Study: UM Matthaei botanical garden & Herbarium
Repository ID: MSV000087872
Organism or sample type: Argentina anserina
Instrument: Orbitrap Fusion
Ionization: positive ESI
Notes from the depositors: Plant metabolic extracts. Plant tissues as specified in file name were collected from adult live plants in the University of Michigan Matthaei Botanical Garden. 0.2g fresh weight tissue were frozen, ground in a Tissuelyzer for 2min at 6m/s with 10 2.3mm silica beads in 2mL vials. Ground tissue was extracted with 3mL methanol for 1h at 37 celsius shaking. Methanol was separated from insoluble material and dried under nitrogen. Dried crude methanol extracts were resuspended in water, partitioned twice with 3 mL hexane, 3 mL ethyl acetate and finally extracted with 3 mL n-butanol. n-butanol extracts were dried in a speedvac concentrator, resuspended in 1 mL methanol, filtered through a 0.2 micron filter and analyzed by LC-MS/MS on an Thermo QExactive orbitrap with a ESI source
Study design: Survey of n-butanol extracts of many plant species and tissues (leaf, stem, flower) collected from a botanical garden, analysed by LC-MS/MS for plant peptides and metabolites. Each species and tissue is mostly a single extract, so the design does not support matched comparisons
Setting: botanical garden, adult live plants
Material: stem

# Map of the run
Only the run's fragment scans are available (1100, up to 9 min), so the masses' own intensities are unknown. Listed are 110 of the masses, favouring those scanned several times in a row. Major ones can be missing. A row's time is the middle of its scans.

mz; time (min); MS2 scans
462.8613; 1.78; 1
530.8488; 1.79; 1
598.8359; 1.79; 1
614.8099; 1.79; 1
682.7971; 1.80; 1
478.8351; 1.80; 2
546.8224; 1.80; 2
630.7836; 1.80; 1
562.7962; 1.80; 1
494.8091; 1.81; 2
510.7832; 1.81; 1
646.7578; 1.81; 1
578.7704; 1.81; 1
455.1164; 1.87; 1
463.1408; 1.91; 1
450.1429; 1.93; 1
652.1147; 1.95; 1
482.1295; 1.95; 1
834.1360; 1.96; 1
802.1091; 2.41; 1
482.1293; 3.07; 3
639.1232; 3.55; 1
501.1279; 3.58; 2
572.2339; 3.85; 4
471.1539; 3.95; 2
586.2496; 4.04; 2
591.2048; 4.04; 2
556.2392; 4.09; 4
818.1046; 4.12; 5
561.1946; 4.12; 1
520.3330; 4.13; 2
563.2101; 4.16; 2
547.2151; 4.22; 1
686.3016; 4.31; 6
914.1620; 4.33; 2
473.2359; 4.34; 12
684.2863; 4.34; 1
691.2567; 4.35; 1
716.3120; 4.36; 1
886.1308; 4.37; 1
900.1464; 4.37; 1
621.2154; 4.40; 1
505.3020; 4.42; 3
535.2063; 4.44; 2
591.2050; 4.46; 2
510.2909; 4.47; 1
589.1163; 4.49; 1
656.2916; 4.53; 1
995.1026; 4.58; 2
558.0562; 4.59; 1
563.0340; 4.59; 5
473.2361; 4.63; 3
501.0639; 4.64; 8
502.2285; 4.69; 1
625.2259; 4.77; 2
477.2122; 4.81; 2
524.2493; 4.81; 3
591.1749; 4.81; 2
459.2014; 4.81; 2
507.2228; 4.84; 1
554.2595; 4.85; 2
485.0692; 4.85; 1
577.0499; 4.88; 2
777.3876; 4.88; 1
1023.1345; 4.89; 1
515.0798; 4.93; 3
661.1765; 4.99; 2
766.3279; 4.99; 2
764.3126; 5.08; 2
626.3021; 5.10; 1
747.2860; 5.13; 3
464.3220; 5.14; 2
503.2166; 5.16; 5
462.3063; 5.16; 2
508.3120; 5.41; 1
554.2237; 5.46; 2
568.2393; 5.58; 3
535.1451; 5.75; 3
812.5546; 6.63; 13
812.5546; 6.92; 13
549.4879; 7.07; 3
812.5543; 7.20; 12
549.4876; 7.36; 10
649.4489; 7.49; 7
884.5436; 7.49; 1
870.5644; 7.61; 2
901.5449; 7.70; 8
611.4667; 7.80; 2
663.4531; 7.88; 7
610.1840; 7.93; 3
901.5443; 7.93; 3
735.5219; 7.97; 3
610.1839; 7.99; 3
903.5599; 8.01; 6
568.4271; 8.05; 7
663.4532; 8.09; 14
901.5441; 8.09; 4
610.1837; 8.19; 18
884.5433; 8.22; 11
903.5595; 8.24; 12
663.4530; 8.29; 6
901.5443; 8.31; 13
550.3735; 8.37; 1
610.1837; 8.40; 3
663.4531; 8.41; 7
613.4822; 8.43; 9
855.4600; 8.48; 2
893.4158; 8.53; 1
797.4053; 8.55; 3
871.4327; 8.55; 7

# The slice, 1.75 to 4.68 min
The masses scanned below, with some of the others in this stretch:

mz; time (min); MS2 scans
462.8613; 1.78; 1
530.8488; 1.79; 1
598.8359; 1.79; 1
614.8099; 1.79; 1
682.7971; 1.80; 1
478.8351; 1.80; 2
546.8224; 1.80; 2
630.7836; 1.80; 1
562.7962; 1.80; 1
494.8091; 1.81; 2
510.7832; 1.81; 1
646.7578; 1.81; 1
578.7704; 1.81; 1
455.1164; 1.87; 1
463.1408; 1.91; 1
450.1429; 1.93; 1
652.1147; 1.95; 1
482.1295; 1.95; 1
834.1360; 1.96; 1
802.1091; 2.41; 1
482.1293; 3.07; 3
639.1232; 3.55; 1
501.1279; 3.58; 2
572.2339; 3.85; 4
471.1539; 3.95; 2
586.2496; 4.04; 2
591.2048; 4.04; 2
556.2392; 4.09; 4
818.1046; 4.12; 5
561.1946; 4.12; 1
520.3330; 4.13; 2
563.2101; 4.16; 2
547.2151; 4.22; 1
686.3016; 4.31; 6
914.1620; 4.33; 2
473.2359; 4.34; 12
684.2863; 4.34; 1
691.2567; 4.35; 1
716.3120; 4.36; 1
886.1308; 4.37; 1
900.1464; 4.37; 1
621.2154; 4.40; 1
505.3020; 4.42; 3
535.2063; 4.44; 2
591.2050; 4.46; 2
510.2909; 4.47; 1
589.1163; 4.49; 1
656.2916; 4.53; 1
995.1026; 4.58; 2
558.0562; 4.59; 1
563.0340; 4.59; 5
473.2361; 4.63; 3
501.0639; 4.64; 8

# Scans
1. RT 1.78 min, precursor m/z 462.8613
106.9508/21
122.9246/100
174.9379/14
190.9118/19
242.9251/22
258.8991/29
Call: Likely inorganic or metal-containing ion. Estimated probability 0.80.

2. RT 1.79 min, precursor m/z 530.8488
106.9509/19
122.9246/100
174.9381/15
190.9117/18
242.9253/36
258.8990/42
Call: Likely inorganic or metal-containing ion. Estimated probability 0.80.

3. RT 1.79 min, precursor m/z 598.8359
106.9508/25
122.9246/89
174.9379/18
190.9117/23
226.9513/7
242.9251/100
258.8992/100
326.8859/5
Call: Likely inorganic or metal-containing ion. Estimated probability 0.80.

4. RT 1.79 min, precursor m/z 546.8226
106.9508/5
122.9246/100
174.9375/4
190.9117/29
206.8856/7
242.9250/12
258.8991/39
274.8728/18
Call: Likely inorganic or metal-containing ion. Estimated probability 0.80.

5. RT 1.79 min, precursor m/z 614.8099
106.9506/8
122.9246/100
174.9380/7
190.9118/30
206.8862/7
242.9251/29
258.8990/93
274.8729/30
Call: Likely inorganic or metal-containing ion. Estimated probability 0.80.

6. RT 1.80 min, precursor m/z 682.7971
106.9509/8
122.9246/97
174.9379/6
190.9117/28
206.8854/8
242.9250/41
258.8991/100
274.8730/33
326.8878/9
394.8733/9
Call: Likely inorganic or metal-containing ion. Estimated probability 0.80.

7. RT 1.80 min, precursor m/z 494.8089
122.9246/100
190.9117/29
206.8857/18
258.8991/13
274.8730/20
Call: Likely inorganic or metal-containing ion. Estimated probability 0.80.

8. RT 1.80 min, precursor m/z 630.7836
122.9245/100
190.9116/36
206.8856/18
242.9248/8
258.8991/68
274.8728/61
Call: Likely inorganic or metal-containing ion. Estimated probability 0.80.

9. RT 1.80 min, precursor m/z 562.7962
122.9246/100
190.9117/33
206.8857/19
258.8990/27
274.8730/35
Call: Likely inorganic or metal-containing ion. Estimated probability 0.80.

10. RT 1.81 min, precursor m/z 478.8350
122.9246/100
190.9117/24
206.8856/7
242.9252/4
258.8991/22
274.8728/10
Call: Likely inorganic or metal-containing ion. Estimated probability 0.80.

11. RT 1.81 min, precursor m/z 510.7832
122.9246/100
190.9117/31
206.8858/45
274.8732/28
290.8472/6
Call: Likely inorganic or metal-containing ion. Estimated probability 0.80.

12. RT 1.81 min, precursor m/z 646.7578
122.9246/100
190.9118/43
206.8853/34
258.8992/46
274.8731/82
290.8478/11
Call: Likely inorganic or metal-containing ion. Estimated probability 0.80.

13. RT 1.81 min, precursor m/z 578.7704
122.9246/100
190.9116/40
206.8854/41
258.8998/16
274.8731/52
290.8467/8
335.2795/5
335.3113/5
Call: Likely inorganic or metal-containing ion. Estimated probability 0.80.

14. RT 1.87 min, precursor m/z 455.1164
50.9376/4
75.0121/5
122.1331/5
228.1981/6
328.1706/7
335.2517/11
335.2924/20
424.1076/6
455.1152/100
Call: Best ion formula, uncertain: C18H24NaO12+. This scan alone may not settle the call.

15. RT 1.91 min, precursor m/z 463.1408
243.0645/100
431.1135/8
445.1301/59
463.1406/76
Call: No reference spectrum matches. Tentative formulas, best first: C27H19N4O4+, score 0.22; C22H22F3N4O2S+, score 0.13. Mass differences fit H2O to 445.1301.

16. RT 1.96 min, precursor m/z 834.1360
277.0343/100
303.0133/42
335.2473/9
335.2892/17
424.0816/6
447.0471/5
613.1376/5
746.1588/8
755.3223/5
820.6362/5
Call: Best ion formula, uncertain: C35H32NO23+. Estimated probability 0.77. Likely class: Tannins.
Fragment ions:
  277.0343 C13H9O7+
  424.0816 C25H14NO6+
  746.1588 C33H32NO19+

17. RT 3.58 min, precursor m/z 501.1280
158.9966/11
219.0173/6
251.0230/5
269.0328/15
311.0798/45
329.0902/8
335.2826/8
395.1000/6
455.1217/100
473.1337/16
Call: Likely iron adduct ion: FeC18H29N4O9+. Estimated probability 0.51.

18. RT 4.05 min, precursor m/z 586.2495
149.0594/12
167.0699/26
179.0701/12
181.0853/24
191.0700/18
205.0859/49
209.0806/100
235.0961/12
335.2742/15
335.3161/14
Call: [M+NH4]+ of C27H36O13; a weak lead is COc1cc(C=CCO)ccc1OC(CO)C(OC1OC(CO)C(O)C(O)C1O)c1cc(OC)c(O)c(OC)c1 or something close to it. Estimated probability 0.52.
Ranked candidates for C27H36O13 [M+NH4]+:
  COc1cc(C=CCO)ccc1OC(CO)C(OC1OC(CO)C(O)C(O)C1O)c1cc(OC)c(O)c(OC)c1 15%
  COc1cc(C=CCO)ccc1OC(CO)C(O)c1cc(OC)c(OC2OC(CO)C(O)C(O)C2O)c(OC)c1 7%
  Guaiacylglycerol beta-sinapyl ether 7-O-glucoside, COc1cc(C(OC2OC(CO)C(O)C(O)C2O)C(CO)Oc2c(OC)cc(C=CCO)cc2OC)ccc1O 4%
  Citrusin B, COc1cc(C(O)C(CO)Oc2c(OC)cc(C=CCO)cc2OC)ccc1OC1OC(CO)C(O)C(O)C1O 3%
  something else 71%
Fragment ions:
  149.0594 C9H9O2+
  167.0699 C9H11O3+
  179.0701 C10H11O3+
  181.0853 C10H13O3+
  191.0700 C11H11O3+
  205.0859 C12H13O3+
  209.0806 C11H13O4+
  235.0961 C13H15O4+

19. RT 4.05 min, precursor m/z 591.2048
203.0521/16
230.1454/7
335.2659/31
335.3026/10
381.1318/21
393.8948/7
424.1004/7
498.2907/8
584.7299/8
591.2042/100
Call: Comes out with scan 18, and the two masses fit one molecule, C27H36O13, as [M+NH4]+ there and [M+Na]+ here. That would make the ion C27H36NaO13+.

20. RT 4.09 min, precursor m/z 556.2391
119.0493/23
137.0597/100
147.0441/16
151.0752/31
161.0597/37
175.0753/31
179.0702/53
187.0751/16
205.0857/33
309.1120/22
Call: [M+NH4]+ of C26H34O12; a weak lead is COc1cc(C(OC2OC(CO)C(O)C(O)C2O)C(CO)Oc2ccc(C=CCO)cc2OC)ccc1O or something close to it. Estimated probability 0.53.
Fragment ions:
  119.0493 C8H7O+
  137.0597 C8H9O2+
  147.0441 C9H7O2+
  151.0752 C9H11O2+
  161.0597 C10H9O2+
  175.0753 C11H11O2+
  179.0702 C10H11O3+
  187.0751 C12H11O2+
  205.0857 C12H13O3+

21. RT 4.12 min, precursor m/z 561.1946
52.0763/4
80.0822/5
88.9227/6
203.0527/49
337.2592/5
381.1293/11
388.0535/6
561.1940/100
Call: Comes out with scan 20, and together they fit one molecule, C26H34O12, as [M+NH4]+ there and [M+Na]+ here. Without that clue: [M+Na]+ of C26H34O12; a weak lead is Tanegoside (Not validated), COc1cc(C2OCC(C(OC3OC(CO)C(O)C(O)C3O)c3ccc(O)c(OC)c3)C2CO)ccc1O or something close to it. Estimated probability 0.57.
Fragment ions:
  203.0527 C6H12NaO6+
  381.1293 C20H22NaO6+
  561.1940 C26H34NaO12+ precursor

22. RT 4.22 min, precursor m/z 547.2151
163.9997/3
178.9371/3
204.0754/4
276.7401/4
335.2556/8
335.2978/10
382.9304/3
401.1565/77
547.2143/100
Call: Best ion formula, uncertain: C26H36NaO11+. Estimated probability 0.81.
Fragment ions:
  401.1565 C20H26NaO7+
  547.2143 C26H36NaO11+ precursor

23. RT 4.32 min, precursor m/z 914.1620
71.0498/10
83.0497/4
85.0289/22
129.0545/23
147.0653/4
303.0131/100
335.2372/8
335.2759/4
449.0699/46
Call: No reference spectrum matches. Formula: undetermined. Small ions: 85.0289 C4H5O2+, 71.0498 C4H7O+.

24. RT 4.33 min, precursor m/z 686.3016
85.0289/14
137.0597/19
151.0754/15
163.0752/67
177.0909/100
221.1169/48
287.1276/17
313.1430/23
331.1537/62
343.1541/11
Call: Ion C32H48NO15+, likely [M+NH4]+ of C32H44O15; structure open. Estimated probability 0.98. Likely class: 2-arylbenzofuran flavonoids.
Ranked candidates for C32H44O15 [M+NH4]+:
  COc1cc(C2Oc3c(OC)cc(CCCO)cc3C2COC2OC(COC3OC(C)C(O)C(O)C3O)C(O)C(O)C2O)ccc1O 18%
  COc1cc(C2Oc3c(OC)cc(CCCOC4OC(CO)C(O)C(O)C4O)cc3C2COC2OC(C)C(O)C(O)C2O)ccc1O 14%
  COc1cc(C2Oc3c(OC)cc(CCCO)cc3C2COC2OC(CO)C(O)C(O)C2O)ccc1OC1OC(C)C(O)C(O)C1O (in silico) 6%
  something else 62%
Fragment ions:
  85.0289 C4H5O2+
  137.0597 C8H9O2+
  151.0754 C9H11O2+
  163.0752 C10H11O2+
  177.0909 C11H13O2+
  221.1169 C13H17O3+
  287.1276 C17H19O4+
  313.1430 C19H21O4+
  331.1537 C19H23O5+
  343.1541 C20H23O5+

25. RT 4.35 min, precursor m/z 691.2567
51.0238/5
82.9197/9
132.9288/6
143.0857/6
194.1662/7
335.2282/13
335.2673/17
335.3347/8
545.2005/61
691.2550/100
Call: Elutes with scan 24, and together they fit one molecule, C32H44O15, as [M+NH4]+ there and [M+Na]+ here. That would make the ion C32H44NaO15+.
Fragment ions:
  51.0238 C4H3+
  143.0857 C11H11+
  545.2005 C26H34NaO11+
  691.2550 C32H44NaO15+ precursor

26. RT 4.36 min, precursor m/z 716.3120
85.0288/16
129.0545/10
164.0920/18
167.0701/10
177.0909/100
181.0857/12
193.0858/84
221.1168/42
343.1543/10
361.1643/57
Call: Best ion formula, uncertain: C33H50NO16+. Estimated probability 0.65.
Fragment ions:
  85.0288 C4H5O2+
  129.0545 C6H9O3+
  164.0920 C6H14NO4+
  167.0701 C9H11O3+
  177.0909 C11H13O2+
  181.0857 C10H13O3+
  193.0858 C11H13O3+
  221.1168 C13H17O3+
  343.1543 C20H23O5+
  361.1643 C20H25O6+

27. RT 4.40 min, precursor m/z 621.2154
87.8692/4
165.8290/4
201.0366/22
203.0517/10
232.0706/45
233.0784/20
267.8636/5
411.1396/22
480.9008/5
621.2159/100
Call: Ion C28H38NaO14+, likely [M+Na]+ of C28H38O14; structure open. This scan alone may not settle the call. Estimated probability 0.79.
Fragment ions:
  201.0366 C6H10NaO6+
  232.0706 C11H13NaO4+•
  233.0784 C11H14NaO4+
  621.2159 C28H38NaO14+ precursor

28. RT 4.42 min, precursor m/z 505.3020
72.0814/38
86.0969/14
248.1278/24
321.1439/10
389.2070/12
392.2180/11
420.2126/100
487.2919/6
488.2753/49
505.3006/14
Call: Ion C26H41N4O6+, likely [M+H]+ of C26H40N4O6; structure open. Estimated probability 0.71.
Fragment ions:
  72.0814 C4H10N+
  86.0969 C5H12N+
  248.1278 C14H18NO3+
  321.1439 C16H21N2O5+
  389.2070 C21H29N2O5+
  392.2180 C20H30N3O5+
  420.2126 C21H30N3O6+
  487.2919 C26H39N4O5+
  488.2753 C26H38N3O6+
  505.3006 C26H41N4O6+ precursor

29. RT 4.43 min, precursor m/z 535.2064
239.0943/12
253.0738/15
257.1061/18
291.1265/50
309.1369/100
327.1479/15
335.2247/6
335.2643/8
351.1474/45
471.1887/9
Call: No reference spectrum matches. Tentative formulas, best first: C29H31N2O8+, score 0.21.

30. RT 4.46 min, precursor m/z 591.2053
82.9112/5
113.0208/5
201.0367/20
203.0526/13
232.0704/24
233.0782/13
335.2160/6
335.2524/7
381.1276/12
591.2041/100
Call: Ion C27H36NaO13+, likely [M+Na]+ of C27H36O13; structure open. This scan alone may not settle the call. Estimated probability 0.90.
Ranked candidates for C27H36O13 [M+Na]+:
  Guaiacylglycerol beta-sinapyl ether 7-O-glucoside, COc1cc(C(OC2OC(CO)C(O)C(O)C2O)C(CO)Oc2c(OC)cc(C=CCO)cc2OC)ccc1O 24%
  Citrusin B, COc1cc(C(O)C(CO)Oc2c(OC)cc(C=CCO)cc2OC)ccc1OC1OC(CO)C(O)C(O)C1O 17%
  something else 59%
Fragment ions:
  113.0208 C3H6NaO3+
  201.0367 C6H10NaO6+
  203.0526 C6H12NaO6+
  232.0704 C11H13NaO4+•
  233.0782 C11H14NaO4+
  591.2041 C27H36NaO13+ precursor

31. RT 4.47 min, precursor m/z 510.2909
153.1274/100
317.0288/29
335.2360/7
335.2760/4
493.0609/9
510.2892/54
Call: Ion C23H44NO11+, likely [M+NH4]+ of C23H40O11; structure open. This scan alone may not settle the call. Estimated probability 0.91.
Fragment ions:
  153.1274 C10H17O+
  510.2892 C23H44NO11+ precursor

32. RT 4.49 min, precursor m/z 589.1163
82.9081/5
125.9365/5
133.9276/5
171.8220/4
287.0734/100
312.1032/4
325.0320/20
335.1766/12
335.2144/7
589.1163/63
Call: Best ion formula, uncertain: C25H26NaO15+. Estimated probability 0.87.
Ranked candidates for C25H26O15 [M+Na]+:
  Quercetin 3-apiosyl-(1->2)-arabinopyranoside, O=c1c(OC2OCC(O)C(O)C2OC2OCC(O)(CO)C2O)c(-c2ccc(O)c(O)c2)oc2cc(O)cc(O)c12 14%
  something else 86%
Fragment ions:
  287.0734 C10H16NaO8+
  325.0320 C15H10NaO7+
  589.1163 C25H26NaO15+ precursor

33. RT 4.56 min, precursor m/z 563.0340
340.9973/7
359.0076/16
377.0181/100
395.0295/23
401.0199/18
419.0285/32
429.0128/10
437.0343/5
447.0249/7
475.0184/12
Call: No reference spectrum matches. Tentative formulas, best first: C20H21O15P2+, score 0.11.

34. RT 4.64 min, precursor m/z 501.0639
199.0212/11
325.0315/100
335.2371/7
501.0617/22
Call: [M+Na]+ of C21H18O13; probably Quercetin-3-O-glucuronide, O=C(O)C1OC(Oc2c(-c3ccc(O)c(O)c3)oc3cc(O)cc(O)c3c2=O)C(O)C(O)C1O or a near isomer. Estimated probability 0.82.
Fragment ions:
  199.0212 C6H8NaO6+
  325.0315 C15H10NaO7+
  501.0617 C21H18NaO13+ precursor

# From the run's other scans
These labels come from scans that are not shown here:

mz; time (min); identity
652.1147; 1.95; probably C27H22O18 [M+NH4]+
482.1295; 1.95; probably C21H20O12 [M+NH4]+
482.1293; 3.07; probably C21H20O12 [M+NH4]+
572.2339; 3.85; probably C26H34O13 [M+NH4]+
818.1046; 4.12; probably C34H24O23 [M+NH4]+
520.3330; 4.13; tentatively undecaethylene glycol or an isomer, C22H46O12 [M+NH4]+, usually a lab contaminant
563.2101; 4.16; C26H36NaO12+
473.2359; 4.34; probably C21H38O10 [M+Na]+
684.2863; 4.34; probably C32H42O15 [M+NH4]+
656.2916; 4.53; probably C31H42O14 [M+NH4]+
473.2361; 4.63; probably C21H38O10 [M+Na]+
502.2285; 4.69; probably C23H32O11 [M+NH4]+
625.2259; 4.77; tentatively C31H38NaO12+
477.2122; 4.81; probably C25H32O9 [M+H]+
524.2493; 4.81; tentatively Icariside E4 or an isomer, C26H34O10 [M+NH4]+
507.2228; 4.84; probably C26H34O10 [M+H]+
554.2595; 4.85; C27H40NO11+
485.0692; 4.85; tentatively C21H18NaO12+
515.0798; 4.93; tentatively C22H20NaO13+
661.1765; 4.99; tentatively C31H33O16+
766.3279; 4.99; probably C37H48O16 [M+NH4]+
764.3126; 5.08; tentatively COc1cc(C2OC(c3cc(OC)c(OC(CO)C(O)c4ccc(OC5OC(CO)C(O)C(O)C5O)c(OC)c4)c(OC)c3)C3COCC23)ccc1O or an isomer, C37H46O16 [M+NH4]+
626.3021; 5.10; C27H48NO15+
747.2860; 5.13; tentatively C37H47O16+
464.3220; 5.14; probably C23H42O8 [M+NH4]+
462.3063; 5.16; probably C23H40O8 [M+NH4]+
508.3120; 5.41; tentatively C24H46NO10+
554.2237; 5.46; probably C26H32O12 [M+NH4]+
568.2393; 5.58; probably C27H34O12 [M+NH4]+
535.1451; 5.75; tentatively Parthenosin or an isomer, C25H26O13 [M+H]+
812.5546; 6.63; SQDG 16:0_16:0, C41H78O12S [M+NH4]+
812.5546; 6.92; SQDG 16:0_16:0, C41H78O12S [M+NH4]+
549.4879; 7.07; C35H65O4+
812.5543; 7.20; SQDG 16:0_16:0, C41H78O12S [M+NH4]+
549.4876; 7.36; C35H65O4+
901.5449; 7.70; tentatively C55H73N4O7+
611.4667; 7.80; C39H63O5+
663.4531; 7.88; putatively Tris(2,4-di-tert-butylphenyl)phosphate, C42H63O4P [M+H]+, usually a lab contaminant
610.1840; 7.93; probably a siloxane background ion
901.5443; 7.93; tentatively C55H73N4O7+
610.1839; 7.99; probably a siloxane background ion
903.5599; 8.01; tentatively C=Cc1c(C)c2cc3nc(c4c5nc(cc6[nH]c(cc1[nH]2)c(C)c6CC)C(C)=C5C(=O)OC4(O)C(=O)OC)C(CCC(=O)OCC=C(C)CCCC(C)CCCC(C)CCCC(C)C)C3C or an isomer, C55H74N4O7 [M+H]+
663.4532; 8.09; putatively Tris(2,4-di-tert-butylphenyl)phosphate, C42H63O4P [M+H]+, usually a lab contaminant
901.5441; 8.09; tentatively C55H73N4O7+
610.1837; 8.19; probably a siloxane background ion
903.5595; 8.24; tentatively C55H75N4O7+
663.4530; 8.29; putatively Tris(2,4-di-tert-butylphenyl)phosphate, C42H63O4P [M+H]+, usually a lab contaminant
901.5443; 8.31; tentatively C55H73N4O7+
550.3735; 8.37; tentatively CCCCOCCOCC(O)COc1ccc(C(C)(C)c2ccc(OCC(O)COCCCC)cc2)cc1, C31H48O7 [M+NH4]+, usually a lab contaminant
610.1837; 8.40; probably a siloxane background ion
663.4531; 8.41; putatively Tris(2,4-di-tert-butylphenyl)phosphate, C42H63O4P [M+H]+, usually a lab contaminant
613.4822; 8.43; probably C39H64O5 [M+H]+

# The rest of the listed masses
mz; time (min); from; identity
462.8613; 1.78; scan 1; probably an inorganic or metal-containing ion
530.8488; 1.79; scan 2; probably an inorganic or metal-containing ion
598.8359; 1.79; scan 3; probably an inorganic or metal-containing ion
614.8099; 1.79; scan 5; probably an inorganic or metal-containing ion
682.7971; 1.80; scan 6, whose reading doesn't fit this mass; unlabelled
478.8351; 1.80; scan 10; probably an inorganic or metal-containing ion
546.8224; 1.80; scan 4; probably an inorganic or metal-containing ion
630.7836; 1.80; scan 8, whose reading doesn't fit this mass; unlabelled
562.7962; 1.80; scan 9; probably an inorganic or metal-containing ion
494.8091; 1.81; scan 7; probably an inorganic or metal-containing ion
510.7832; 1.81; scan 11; probably an inorganic or metal-containing ion
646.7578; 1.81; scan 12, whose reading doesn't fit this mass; unlabelled
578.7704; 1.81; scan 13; probably an inorganic or metal-containing ion
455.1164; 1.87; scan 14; tentatively C18H24NaO12+
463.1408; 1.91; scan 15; unlabelled
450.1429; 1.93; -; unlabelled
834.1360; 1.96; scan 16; tentatively C35H32NO23+
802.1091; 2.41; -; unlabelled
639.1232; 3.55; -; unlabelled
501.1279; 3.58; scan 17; probably an iron adduct ion
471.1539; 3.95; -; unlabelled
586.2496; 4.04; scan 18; tentatively COc1cc(C=CCO)ccc1OC(CO)C(OC1OC(CO)C(O)C(O)C1O)c1cc(OC)c(O)c(OC)c1 or an isomer, C27H36O13 [M+NH4]+
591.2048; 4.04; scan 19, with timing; probably [M+Na]+ of the molecule that gives 586.2496 (C27H36O13)
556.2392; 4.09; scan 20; tentatively COc1cc(C(OC2OC(CO)C(O)C(O)C2O)C(CO)Oc2ccc(C=CCO)cc2OC)ccc1O or an isomer, C26H34O12 [M+NH4]+
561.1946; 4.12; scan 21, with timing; tentatively Tanegoside (Not validated) or an isomer, C26H34O12 [M+Na]+, though it may just be [M+Na]+ of the molecule that gives 556.2392 (C26H34O12)
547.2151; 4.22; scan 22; tentatively C26H36NaO11+
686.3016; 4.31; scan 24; probably C32H44O15 [M+NH4]+
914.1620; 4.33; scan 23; unlabelled
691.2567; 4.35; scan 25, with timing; probably [M+Na]+ of the molecule that gives 686.3016 (C32H44O15)
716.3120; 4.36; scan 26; tentatively C33H50NO16+
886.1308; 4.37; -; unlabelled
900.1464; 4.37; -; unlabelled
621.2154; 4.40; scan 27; probably C28H38O14 [M+Na]+
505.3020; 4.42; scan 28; probably C26H40N4O6 [M+H]+
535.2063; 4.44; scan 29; unlabelled
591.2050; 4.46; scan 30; probably C27H36O13 [M+Na]+
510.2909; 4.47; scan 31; probably C23H40O11 [M+NH4]+
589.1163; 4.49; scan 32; tentatively C25H26NaO15+
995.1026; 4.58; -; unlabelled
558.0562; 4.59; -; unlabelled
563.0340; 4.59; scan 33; unlabelled
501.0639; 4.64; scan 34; likely Quercetin-3-O-glucuronide or an isomer, C21H18O13 [M+Na]+
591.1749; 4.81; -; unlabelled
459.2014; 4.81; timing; probably [M+H-H2O]+ of the molecule that gives 477.2122 (C25H32O9)
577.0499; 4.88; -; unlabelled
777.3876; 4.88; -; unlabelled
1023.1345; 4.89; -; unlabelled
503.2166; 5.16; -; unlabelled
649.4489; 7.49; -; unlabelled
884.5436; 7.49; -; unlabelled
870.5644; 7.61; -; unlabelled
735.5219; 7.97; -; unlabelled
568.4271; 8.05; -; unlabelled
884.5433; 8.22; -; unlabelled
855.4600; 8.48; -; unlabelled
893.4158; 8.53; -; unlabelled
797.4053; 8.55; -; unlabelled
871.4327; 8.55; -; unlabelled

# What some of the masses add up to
- At 4.04 min, 2 masses probably come from one molecule, tentatively COc1cc(C=CCO)ccc1OC(CO)C(OC1OC(CO)C(O)C(O)C1O)c1cc(OC)c(O)c(OC)c1 or an isomer (C27H36O13): 586.2496 [M+NH4]+ and 591.2048 [M+Na]+.
- At 4.31 min, 2 masses probably come from one molecule, C32H44O15: 686.3016 [M+NH4]+ and 691.2567 [M+Na]+.
- At 4.81 min, 2 masses probably come from one molecule, C25H32O9: 477.2122 [M+H]+ and 459.2014 [M+H-H2O]+.